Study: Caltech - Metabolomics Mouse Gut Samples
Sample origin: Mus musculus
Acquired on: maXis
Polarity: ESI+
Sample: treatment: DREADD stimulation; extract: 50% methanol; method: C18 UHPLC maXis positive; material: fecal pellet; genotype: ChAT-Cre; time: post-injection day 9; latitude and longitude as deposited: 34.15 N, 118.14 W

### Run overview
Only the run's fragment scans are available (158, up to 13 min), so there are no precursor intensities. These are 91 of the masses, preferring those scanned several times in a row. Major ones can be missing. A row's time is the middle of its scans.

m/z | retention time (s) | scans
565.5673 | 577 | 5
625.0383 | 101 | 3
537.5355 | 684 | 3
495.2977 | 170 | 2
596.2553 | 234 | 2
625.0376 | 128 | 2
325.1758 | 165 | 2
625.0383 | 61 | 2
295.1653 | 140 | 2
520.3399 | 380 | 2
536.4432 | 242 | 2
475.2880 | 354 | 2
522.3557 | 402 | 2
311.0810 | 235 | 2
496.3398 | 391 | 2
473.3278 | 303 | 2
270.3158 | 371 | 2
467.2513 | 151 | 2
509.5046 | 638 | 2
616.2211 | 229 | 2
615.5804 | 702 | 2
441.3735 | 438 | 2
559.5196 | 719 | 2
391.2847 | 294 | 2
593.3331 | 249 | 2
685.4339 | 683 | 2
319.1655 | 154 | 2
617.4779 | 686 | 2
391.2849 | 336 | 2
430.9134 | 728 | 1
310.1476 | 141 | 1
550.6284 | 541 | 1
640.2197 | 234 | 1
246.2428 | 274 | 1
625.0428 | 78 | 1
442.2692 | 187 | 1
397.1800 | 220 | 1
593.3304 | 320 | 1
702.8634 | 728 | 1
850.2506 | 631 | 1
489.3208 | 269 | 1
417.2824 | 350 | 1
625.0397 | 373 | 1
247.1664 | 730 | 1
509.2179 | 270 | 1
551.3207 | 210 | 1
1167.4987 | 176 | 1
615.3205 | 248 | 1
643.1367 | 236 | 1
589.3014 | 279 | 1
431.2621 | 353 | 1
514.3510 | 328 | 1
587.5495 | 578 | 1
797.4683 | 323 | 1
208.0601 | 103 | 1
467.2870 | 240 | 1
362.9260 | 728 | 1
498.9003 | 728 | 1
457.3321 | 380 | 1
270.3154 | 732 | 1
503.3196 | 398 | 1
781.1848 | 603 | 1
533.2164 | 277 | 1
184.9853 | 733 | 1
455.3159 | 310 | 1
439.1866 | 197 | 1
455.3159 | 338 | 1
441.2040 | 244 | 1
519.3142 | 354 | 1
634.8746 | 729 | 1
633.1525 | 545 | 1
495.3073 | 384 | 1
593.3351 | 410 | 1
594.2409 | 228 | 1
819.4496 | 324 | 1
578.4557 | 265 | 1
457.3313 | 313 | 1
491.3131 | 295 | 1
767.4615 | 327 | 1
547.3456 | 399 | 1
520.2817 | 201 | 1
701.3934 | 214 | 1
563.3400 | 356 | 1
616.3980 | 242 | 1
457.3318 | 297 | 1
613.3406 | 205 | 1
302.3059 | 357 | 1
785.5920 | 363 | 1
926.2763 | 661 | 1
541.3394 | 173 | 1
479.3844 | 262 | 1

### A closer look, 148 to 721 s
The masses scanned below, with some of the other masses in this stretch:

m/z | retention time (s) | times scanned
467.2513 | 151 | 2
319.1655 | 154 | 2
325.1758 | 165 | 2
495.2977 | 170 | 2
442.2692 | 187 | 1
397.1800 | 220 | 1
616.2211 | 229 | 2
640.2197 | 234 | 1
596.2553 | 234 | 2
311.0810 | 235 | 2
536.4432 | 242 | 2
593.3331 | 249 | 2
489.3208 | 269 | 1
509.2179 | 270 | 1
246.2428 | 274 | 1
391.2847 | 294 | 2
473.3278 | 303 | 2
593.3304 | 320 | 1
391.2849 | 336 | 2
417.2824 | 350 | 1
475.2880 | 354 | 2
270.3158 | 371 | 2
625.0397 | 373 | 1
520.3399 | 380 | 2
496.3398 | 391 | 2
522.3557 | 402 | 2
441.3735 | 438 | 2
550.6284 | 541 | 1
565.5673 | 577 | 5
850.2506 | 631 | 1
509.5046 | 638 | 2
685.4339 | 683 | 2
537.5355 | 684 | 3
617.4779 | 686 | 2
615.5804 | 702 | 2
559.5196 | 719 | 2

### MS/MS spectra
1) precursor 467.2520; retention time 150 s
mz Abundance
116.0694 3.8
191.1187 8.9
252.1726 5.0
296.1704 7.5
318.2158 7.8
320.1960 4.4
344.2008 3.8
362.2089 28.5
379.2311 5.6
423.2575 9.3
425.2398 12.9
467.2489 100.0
Best ion formula, uncertain: C22H35N4O7+. This scan alone may not settle the call.
Annotated peaks: m/z 467.2489 C22H35N4O7+ (precursor); m/z 425.2398 C20H33N4O6+ loss of C2H2O; m/z 423.2575 C21H35N4O5+ loss of CO2; m/z 362.2089 C19H28N3O4+ loss of C3H7NO3; m/z 320.1960 C17H26N3O3+ loss of C5H9NO4; m/z 318.2158 C18H28N3O2+ loss of C4H7NO5; m/z 296.1704 C12H26NO7+ loss of C10H9N3; m/z 252.1726 C18H22N+; m/z 191.1187 C11H15N2O+; m/z 116.0694 C5H10NO2+
Chance of each structure for C22H34N4O7 [M+H]+: CC(=O)NC(CCCCN=c1ccn(CCCCC(NC(C)=O)C(=O)O)c(C)c1O)C(=O)O 0.10; not listed 0.90

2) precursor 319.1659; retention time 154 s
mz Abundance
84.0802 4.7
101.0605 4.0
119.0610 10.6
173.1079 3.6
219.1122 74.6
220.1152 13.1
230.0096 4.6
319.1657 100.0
Low-mass fragments fit 101.0605 C5H9O2+, 84.0802 C5H10N+. Tentative formulas, best first: C17H23N2O4+, score 0.28. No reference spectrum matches.

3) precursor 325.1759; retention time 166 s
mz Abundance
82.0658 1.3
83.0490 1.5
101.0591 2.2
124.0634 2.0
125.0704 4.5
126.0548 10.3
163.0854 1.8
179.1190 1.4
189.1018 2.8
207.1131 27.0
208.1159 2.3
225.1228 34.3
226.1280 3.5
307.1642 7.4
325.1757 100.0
C16H25N2O5+; most likely C16H24N2O5 as [M+H]+. No structure assigned. This scan alone may not settle the call.
Annotated peaks: m/z 325.1757 C16H25N2O5+ (precursor); m/z 307.1642 C16H23N2O4+ loss of H2O; m/z 225.1228 C11H17N2O3+ loss of C5H8O2; m/z 207.1131 C11H15N2O2+ loss of C5H10O3; m/z 189.1018 C11H13N2O+ loss of C5H12O4; m/z 163.0854 C9H11N2O+ loss of C7H14O4; m/z 126.0548 C6H8NO2+ loss of C10H17NO3; m/z 125.0704 C6H9N2O+; m/z 101.0591 C5H9O2+; m/z 83.0490 C5H7O+
Chance of each structure for C16H24N2O5 [M+H]+: Z-DAP(BOC)-OL, CC(C)(C)OC(=O)NCC(CO)NC(=O)OCc1ccccc1 0.09; CC(C)(C)OC(=O)NC(CO)CNC(=O)OCc1ccccc1 0.06; not listed 0.85

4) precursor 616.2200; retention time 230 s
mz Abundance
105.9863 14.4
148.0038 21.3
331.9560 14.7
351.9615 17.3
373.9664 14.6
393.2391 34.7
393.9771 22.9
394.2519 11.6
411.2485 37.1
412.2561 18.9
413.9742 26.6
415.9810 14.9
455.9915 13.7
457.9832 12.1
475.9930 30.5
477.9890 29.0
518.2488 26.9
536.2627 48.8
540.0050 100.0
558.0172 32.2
C26H43NNaO10S2+; most likely C26H43NO10S2 as [M+Na]+. No structure assigned. Much of the strong signal is not assigned to this ion.

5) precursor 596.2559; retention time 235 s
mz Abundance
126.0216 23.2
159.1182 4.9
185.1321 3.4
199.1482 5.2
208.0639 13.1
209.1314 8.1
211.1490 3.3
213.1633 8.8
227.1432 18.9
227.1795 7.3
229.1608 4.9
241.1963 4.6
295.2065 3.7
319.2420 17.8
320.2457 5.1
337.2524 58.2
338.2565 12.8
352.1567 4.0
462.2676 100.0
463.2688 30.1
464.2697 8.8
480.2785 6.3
Tentatively 3-Sulfocholyltaurine, CC(CCC(=O)NCCS(=O)(=O)O)C1CCC2C3C(O)CC4CC(OS(=O)(=O)O)CCC4(C)C3CC(O)C12C or a related isomer (C26H45NO10S2, [M+H]+). Likely class: Steroids and steroid derivatives.
Annotated peaks: m/z 337.2524 C24H33O+; m/z 319.2420 C24H31+; m/z 229.1608 C13H25OS+; m/z 227.1795 C17H23+; m/z 227.1432 C16H19O+; m/z 213.1633 C16H21+; m/z 209.1314 C16H17+; m/z 208.0639 C7H14NO4S+; m/z 199.1482 C15H19+; m/z 126.0216 C2H8NO3S+
Chance of each structure for C26H45NO10S2 [M+H]+: 3-Sulfocholyltaurine, CC(CCC(=O)NCCS(=O)(=O)O)C1CCC2C3C(O)CC4CC(OS(=O)(=O)O)CCC4(C)C3CC(O)C12C 0.40; CC(CCC(=O)NCCS(=O)(=O)O)C1CCC2C3C(OS(=O)(=O)O)CC4CC(O)CCC4(C)C3CC(O)C12C 0.13; CC(CCC(=O)NCCS(=O)(=O)O)C1CCC2C3C(OS(=O)(=O)O)C(O)C4CC(O)CCC4(C)C3CCC12C 0.06; not listed 0.41

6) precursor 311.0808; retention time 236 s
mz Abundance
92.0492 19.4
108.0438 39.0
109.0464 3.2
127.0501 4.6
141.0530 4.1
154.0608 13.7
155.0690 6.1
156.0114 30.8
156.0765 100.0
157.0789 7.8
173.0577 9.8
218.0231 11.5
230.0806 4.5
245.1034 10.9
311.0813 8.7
[M+H]+ of C12H14N4O4S, probably Sulfadimethoxine, COc1cc(NS(=O)(=O)c2ccc(N)cc2)nc(OC)n1. Likely class: Benzene and substituted derivatives.
Annotated peaks: m/z 311.0813 C12H15N4O4S+ (precursor); m/z 245.1034 C12H13N4O2+ loss of H2O2S; m/z 218.0231 C6H8N3O4S+ (piece *S(=O)(=O)Nc1cc(OC)nc(OC)n1); m/z 156.0765 C6H10N3O2+ (piece *Nc1cc(OC)nc(OC)n1); m/z 156.0114 C6H6NO2S+ (piece *S(=O)(=O)c1ccc(N)cc1); m/z 154.0608 C6H8N3O2+ (piece *Nc1cc(OC)nc(OC)n1); m/z 127.0501 C5H7N2O2+ loss of C7H8N2O2S; m/z 108.0438 C6H6NO+; m/z 92.0492 C6H6N+ (piece *c1ccc(N)cc1)
Chance of each structure for C12H14N4O4S [M+H]+: Sulfadimethoxine, COc1cc(NS(=O)(=O)c2ccc(N)cc2)nc(OC)n1 0.79; sulphamoprine, COc1cc(OC)nc(NS(=O)(=O)c2ccc(N)cc2)n1 0.09; Sulfadoxine, COc1ncnc(NS(=O)(=O)c2ccc(N)cc2)c1OC 0.05; not listed 0.07

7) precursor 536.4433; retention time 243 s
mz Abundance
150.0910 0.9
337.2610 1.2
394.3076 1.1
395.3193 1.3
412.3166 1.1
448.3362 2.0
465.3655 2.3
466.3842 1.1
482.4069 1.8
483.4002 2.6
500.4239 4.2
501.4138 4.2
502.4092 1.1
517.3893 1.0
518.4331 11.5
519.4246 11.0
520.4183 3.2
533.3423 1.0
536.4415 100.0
The ion is C31H58N3O4+. This scan alone may not settle the call.

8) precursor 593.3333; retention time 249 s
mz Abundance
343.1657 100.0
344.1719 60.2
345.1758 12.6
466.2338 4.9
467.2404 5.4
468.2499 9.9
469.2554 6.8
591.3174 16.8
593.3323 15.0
C33H45N4O6+; most likely C33H44N4O6 as [M+H]+. No structure assigned. Likely class: Tetrapyrroles and derivatives.
Annotated peaks: m/z 593.3323 C33H45N4O6+ (precursor); m/z 469.2554 C28H37O6+ loss of C5H8N4; m/z 467.2404 C28H35O6+ loss of C5H10N4; m/z 344.1719 C19H24N2O4+•; m/z 343.1657 C19H23N2O4+
Chance of each structure for C33H44N4O6 [M+H]+: CCC1=C(C)C(=O)NC1CC1=NC(=Cc2[nH]c(CC3NC(=O)C(CC)C3C)c(C)c2CCC(=O)O)C(CCC(=O)O)=C1C (in silico) 0.12; CCC=C(C)C(Cc1[nH]c(C=C2N=C(CC3NC(=O)C(C)=C3CC)C(C)=C2CCC(=O)O)c(CCC(=O)O)c1C)NC=O 0.04; not listed 0.84

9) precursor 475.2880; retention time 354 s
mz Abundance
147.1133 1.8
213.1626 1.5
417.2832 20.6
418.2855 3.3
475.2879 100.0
Tentatively CCCCCCCCOCCOCCOCCOCCOCCOCCOCC(=O)O (C22H44O9, [M+Na]+). This scan alone may not settle the call.
Annotated peaks: m/z 475.2879 C22H44NaO9+ (precursor); m/z 213.1626 C16H21+
Chance of each structure for C22H44O9 [M+Na]+: CCCCCCCCOCCOCCOCCOCCOCCOCCOCC(=O)O 0.57; not listed 0.43

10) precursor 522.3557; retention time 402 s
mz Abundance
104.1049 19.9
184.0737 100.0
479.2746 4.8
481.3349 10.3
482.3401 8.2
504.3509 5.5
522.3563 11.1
The ion is C26H53NO7P+. Likely class: Glycerophospholipids. This scan alone may not settle the call.
Annotated peaks: m/z 522.3563 C26H53NO7P+ (precursor); m/z 184.0737 C5H15NO4P+

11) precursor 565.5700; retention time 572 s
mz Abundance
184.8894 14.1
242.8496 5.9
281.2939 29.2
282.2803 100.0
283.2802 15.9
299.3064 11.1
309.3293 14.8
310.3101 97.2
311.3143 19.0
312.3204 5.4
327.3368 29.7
[M+H]+ of C36H72N2O2; probably N-[2-(hexadecanoylamino)ethyl]octadecanamide, CCCCCCCCCCCCCCCCCC(=O)NCCNC(=O)CCCCCCCCCCCCCCC or a near isomer. Likely class: Fatty Acyls.
Annotated peaks: m/z 327.3368 C20H43N2O+; m/z 310.3101 C20H40NO+; m/z 299.3064 C18H39N2O+; m/z 282.2803 C18H36NO+; m/z 281.2939 C18H37N2+

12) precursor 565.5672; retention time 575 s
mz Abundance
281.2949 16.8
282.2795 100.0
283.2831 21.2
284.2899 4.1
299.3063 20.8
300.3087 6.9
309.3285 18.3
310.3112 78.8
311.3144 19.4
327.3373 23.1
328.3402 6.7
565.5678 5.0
[M+H]+ of C36H72N2O2; probably N-[2-(hexadecanoylamino)ethyl]octadecanamide, CCCCCCCCCCCCCCCCCC(=O)NCCNC(=O)CCCCCCCCCCCCCCC or a near isomer. Likely class: Fatty Acyls.
Annotated peaks: m/z 565.5678 C36H73N2O2+ (precursor); m/z 327.3373 C20H43N2O+; m/z 310.3112 C20H40NO+; m/z 299.3063 C18H39N2O+; m/z 282.2795 C18H36NO+; m/z 281.2949 C18H37N2+

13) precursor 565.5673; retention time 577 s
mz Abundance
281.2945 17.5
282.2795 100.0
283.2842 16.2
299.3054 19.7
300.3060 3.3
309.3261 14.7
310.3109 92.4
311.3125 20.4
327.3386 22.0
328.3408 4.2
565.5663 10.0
[M+H]+ of C36H72N2O2; probably N-[2-(hexadecanoylamino)ethyl]octadecanamide, CCCCCCCCCCCCCCCCCC(=O)NCCNC(=O)CCCCCCCCCCCCCCC or a near isomer. Likely class: Fatty Acyls.
Annotated peaks: m/z 565.5663 C36H73N2O2+ (precursor); m/z 327.3386 C20H43N2O+; m/z 310.3109 C20H40NO+; m/z 309.3261 C20H41N2+; m/z 299.3054 C18H39N2O+; m/z 282.2795 C18H36NO+; m/z 281.2945 C18H37N2+

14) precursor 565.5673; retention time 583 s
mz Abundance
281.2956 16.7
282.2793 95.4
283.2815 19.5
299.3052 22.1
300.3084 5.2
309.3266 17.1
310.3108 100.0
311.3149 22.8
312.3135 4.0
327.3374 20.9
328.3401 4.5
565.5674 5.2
[M+H]+ of C36H72N2O2; probably N-[2-(hexadecanoylamino)ethyl]octadecanamide, CCCCCCCCCCCCCCCCCC(=O)NCCNC(=O)CCCCCCCCCCCCCCC or a near isomer. Likely class: Fatty Acyls.
Annotated peaks: m/z 565.5674 C36H73N2O2+ (precursor); m/z 327.3374 C20H43N2O+; m/z 310.3108 C20H40NO+; m/z 309.3266 C20H41N2+; m/z 299.3052 C18H39N2O+; m/z 282.2793 C18H36NO+; m/z 281.2956 C18H37N2+

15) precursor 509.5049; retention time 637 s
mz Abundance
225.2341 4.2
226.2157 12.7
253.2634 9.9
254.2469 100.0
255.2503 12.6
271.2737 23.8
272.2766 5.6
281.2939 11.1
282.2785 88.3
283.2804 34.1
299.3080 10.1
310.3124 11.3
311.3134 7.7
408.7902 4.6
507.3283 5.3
Tentatively N-[2-(tetradecanoylamino)ethyl]hexadecanamide, CCCCCCCCCCCCCCCC(=O)NCCNC(=O)CCCCCCCCCCCCC or a related isomer (C32H64N2O2, [M+H]+). Likely class: Fatty Acyls.
Annotated peaks: m/z 282.2785 C18H36NO+; m/z 281.2939 C18H37N2+; m/z 271.2737 C16H35N2O+; m/z 254.2469 C16H32NO+; m/z 253.2634 C16H33N2+; m/z 226.2157 C14H28NO+

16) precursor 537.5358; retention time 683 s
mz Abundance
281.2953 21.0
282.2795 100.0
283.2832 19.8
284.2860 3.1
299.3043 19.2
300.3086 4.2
Tentatively N-[2-(hexadecanoylamino)ethyl]hexadecanamide, CCCCCCCCCCCCCCCC(=O)NCCNC(=O)CCCCCCCCCCCCCCC or a related isomer (C34H68N2O2, [M+H]+). Likely class: Fatty Acyls.
Annotated peaks: m/z 299.3043 C18H39N2O+; m/z 282.2795 C18H36NO+; m/z 281.2953 C18H37N2+

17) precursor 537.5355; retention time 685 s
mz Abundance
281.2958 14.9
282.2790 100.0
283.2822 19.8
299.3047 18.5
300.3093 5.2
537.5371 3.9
Tentatively N-[2-(hexadecanoylamino)ethyl]hexadecanamide, CCCCCCCCCCCCCCCC(=O)NCCNC(=O)CCCCCCCCCCCCCCC or a related isomer (C34H68N2O2, [M+H]+). Likely class: Fatty Acyls.
Annotated peaks: m/z 537.5371 C34H69N2O2+ (precursor); m/z 299.3047 C18H39N2O+; m/z 282.2790 C18H36NO+; m/z 281.2958 C18H37N2+

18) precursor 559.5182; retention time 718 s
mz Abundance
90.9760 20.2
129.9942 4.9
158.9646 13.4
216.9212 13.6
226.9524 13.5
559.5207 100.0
Reads as inorganic or metal-containing ion.

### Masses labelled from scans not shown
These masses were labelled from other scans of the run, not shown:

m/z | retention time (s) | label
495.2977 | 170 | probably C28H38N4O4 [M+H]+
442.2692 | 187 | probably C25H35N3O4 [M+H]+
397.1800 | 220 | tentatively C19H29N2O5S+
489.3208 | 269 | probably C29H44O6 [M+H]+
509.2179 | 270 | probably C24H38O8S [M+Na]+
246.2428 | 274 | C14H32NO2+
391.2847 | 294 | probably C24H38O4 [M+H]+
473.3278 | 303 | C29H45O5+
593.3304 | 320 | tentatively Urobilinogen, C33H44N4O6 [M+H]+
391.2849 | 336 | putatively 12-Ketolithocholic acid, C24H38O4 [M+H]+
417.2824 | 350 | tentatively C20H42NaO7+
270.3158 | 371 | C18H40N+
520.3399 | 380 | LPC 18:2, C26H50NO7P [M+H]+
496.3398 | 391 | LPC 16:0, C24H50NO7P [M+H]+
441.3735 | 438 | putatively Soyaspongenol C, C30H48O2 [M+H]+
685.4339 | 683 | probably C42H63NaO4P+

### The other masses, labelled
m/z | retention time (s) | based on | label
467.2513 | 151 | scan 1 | tentatively C22H35N4O7+
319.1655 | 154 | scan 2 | no label
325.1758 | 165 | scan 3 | probably C16H24N2O5 [M+H]+
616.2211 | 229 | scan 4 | probably C26H43NO10S2 [M+Na]+ (the spectrum may be mixed)
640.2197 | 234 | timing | probably [M+2Na-H]+ of the molecule that gives 596.2553 (tentatively 3-Sulfocholyltaurine or an isomer)
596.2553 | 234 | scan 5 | tentatively 3-Sulfocholyltaurine or an isomer, C26H45NO10S2 [M+H]+
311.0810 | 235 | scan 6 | likely Sulfadimethoxine, C12H14N4O4S [M+H]+, often an added standard
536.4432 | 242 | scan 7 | probably C31H58N3O4+
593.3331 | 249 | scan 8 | probably C33H44N4O6 [M+H]+
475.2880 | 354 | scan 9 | tentatively CCCCCCCCOCCOCCOCCOCCOCCOCCOCC(=O)O, C22H44O9 [M+Na]+, usually a lab contaminant
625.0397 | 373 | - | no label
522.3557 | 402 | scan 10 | probably C26H53NO7P+
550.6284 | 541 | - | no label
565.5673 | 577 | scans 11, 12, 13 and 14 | likely N-[2-(hexadecanoylamino)ethyl]octadecanamide or an isomer, C36H72N2O2 [M+H]+, usually a lab contaminant
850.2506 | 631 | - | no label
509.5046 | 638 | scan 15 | tentatively N-[2-(tetradecanoylamino)ethyl]hexadecanamide or an isomer, C32H64N2O2 [M+H]+, usually a lab contaminant
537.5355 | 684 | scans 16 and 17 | tentatively N-[2-(hexadecanoylamino)ethyl]hexadecanamide or an isomer, C34H68N2O2 [M+H]+, usually a lab contaminant
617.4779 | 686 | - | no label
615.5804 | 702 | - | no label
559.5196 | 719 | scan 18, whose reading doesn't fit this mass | no label

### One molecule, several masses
- At 234 s, 2 masses probably come from one molecule, tentatively 3-Sulfocholyltaurine or an isomer (C26H45NO10S2): 596.2553 [M+H]+ and 640.2197 [M+2Na-H]+.